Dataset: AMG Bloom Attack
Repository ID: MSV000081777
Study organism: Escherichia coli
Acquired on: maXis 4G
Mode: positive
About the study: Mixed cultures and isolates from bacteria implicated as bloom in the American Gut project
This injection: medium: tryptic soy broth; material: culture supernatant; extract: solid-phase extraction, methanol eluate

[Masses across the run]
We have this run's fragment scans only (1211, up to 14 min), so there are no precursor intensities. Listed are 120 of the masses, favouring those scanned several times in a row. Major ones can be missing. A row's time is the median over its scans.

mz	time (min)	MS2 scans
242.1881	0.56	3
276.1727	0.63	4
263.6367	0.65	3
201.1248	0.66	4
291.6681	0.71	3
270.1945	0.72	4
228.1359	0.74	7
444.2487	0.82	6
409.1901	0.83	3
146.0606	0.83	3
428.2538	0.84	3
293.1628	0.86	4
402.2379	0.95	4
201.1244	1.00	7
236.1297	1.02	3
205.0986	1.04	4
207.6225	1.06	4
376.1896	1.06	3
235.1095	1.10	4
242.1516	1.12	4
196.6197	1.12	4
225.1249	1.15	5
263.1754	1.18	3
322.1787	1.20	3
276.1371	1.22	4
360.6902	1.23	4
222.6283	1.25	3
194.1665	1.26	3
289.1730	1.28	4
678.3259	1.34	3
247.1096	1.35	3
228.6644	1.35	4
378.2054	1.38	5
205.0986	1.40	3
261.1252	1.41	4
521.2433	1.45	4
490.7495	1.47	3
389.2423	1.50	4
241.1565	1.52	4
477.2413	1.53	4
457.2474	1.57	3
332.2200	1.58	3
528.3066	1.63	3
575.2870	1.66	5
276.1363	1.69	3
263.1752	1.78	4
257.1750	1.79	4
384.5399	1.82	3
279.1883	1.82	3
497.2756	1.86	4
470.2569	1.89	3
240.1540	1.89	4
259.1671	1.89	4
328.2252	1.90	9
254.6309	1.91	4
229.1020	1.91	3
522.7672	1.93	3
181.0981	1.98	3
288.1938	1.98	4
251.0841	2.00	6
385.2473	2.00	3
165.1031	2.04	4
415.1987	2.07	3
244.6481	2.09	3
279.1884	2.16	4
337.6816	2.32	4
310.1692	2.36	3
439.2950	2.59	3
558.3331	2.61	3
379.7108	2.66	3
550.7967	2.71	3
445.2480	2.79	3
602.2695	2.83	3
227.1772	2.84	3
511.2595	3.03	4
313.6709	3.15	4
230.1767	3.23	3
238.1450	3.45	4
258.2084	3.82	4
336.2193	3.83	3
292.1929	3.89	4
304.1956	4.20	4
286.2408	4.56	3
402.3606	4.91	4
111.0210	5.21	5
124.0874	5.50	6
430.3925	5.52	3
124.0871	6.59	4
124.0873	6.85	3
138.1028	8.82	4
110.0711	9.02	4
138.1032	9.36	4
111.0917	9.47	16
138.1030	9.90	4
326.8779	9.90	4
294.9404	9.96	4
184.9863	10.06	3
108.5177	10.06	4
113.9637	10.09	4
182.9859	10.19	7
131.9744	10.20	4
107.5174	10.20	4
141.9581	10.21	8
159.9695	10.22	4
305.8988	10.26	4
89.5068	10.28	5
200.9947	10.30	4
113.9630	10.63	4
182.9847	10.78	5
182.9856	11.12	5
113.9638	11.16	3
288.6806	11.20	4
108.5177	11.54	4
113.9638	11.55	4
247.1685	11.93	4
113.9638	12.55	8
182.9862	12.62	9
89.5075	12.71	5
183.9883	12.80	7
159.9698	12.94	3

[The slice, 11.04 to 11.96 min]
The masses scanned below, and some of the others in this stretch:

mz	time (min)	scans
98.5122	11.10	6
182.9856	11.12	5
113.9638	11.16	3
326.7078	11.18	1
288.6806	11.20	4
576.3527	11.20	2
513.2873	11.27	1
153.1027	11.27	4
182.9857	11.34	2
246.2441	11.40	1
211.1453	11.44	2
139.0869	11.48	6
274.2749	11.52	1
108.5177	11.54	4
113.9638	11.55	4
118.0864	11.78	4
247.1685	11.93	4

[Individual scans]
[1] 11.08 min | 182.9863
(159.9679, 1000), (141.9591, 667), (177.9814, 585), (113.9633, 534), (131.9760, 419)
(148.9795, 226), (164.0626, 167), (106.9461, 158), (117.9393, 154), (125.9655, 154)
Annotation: Ion formula probably C9H4NaOS+. A better scan would help confirm this. Some main peaks are unassigned, so the spectrum may be mixed.

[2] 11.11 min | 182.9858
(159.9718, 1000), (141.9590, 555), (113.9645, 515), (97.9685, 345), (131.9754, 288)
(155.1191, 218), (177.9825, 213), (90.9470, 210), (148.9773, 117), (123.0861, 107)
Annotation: Ion formula probably C9H4NaOS+. A better scan would help confirm this. Some main peaks are unassigned, so the spectrum may be mixed.

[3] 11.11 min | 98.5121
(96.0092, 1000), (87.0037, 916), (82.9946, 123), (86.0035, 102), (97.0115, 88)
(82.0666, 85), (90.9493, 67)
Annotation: No formula scored well. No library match.

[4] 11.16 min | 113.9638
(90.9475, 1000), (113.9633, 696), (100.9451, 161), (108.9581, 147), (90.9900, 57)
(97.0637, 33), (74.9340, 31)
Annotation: Likely iron adduct ion: FeC2H4NO+.

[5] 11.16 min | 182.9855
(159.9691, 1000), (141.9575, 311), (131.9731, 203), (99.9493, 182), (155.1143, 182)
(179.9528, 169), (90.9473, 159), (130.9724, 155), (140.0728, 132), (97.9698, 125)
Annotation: Ion formula probably C9H4NaOS+. A better scan would help confirm this. Some main peaks are unassigned, so the spectrum may be mixed.

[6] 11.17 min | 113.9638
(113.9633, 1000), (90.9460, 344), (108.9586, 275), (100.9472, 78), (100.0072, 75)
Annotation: Reads as inorganic or metal-containing ion.

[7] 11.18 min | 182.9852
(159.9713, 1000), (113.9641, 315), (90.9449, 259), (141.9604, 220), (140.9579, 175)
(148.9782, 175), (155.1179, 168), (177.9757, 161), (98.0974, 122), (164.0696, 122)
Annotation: Reads as inorganic or metal-containing ion. A better scan would help confirm this.

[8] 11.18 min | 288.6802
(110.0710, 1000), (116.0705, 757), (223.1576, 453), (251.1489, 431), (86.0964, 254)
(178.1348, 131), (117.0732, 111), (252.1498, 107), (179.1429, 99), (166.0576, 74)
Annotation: Fragments with one fitting formula: 86.0964 C5H12N+. Possible markers: 86.0964 (leucine or isoleucine immonium). No formula scored well. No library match.

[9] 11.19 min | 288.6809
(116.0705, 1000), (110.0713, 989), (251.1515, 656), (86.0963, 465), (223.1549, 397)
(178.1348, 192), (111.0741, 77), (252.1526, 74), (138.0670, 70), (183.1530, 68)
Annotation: Fragments with one fitting formula: 86.0963 C5H12N+. Possible markers: 86.0963 (leucine or isoleucine immonium). No formula scored well. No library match.

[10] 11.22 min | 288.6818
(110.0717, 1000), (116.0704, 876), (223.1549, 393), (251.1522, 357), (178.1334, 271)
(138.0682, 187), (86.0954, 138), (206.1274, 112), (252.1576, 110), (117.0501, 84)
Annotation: Fragments with one fitting formula: 86.0954 C5H12N+. No formula scored well. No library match.

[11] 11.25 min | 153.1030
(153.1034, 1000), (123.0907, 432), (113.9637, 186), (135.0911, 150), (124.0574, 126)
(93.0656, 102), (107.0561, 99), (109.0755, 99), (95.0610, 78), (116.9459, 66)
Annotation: Ion C8H13N2O+, likely [M+H]+ of C8H12N2O; structure open.

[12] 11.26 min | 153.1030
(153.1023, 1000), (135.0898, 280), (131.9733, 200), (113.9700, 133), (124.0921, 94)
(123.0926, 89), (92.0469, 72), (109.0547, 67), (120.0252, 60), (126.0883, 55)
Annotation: Ion formula probably C8H13N2O+. A better scan would help confirm this.

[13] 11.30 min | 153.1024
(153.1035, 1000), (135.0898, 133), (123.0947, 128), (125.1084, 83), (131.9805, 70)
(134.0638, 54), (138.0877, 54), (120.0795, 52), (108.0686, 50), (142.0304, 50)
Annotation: Ion formula probably C8H13N2O+.

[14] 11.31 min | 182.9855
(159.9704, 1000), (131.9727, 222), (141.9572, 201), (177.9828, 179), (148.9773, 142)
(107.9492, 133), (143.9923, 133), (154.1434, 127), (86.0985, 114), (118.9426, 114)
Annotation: Reads as inorganic or metal-containing ion. A better scan would help confirm this.

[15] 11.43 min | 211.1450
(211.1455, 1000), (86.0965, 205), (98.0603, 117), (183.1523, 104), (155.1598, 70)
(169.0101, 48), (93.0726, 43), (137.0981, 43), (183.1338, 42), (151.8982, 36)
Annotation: Composition C11H19N2O2+; not identified further. A better scan would help confirm this.

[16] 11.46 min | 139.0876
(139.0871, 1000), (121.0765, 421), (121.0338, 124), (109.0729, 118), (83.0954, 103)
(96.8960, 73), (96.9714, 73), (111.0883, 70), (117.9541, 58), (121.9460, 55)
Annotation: Composition C7H11N2O+; not identified further. A better scan would help confirm this.

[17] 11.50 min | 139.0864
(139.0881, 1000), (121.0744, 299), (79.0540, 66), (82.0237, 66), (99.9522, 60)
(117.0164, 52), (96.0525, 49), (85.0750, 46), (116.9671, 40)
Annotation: Neutral losses: H2O to 121.0744. Ranked ion formulas (unconfirmed): C7H11N2O+ 0.86. Top candidate: [M+H]+ of C7H10N2O. If C7H11N2O+: assigned product ions: 121.0744 C7H9N2+, 85.0750 C4H9N2+, 79.0540 C6H7+. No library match.

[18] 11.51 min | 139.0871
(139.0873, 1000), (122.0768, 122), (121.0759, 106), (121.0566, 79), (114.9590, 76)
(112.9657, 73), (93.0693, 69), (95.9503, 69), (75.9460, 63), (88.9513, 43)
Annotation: Ion formula probably C7H11N2O+. A better scan would help confirm this.

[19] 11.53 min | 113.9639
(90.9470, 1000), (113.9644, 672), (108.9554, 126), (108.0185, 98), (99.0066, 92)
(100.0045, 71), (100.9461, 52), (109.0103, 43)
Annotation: Likely iron adduct ion: FeC2H4NO+.

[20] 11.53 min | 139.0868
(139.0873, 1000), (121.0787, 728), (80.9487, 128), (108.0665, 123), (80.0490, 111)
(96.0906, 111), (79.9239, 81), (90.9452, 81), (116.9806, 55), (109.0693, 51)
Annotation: Composition C7H11N2O+; not identified further. A better scan would help confirm this.

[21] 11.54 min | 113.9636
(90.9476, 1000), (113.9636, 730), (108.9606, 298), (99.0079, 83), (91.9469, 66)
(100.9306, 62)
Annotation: Reads as inorganic or metal-containing ion.

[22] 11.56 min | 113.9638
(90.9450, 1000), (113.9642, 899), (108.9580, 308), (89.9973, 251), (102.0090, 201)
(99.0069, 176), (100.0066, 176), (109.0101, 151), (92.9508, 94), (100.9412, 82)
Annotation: Reads as inorganic or metal-containing ion.

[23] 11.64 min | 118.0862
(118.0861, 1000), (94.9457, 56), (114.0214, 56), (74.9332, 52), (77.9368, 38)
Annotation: Ion formula probably C5H12NO2+.

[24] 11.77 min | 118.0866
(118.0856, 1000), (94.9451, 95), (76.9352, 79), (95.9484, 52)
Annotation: Ion formula probably C5H12NO2+.

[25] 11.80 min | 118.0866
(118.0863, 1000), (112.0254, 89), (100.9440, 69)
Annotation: Ion formula probably C5H12NO2+. A better scan would help confirm this.

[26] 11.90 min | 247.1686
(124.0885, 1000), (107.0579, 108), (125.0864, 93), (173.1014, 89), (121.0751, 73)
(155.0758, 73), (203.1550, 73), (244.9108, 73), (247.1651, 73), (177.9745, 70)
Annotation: Ion formula probably C16H23O2+.

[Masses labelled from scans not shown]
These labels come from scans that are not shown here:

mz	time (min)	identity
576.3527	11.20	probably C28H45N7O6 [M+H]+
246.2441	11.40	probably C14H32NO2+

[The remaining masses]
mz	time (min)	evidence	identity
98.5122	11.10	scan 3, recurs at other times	not assigned (perhaps background, or a peak's tail)
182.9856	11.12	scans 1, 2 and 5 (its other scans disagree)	tentatively C9H4NaOS+ (the spectrum may be mixed)
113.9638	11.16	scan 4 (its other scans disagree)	probably an iron adduct ion
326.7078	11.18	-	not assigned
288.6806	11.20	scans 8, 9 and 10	not assigned
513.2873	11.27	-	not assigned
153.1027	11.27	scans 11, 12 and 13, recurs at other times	probably C8H12N2O [M+H]+ (perhaps background, or a peak's tail)
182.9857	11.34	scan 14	probably an inorganic or metal-containing ion
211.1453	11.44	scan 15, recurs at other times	probably C11H19N2O2+ (perhaps background, or a peak's tail)
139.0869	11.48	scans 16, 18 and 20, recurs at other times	probably C7H11N2O+ (perhaps background, or a peak's tail)
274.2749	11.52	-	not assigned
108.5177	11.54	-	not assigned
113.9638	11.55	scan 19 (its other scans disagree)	probably an iron adduct ion
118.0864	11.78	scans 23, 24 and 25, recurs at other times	tentatively C5H12NO2+ (perhaps background, or a peak's tail)
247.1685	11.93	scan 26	tentatively C16H23O2+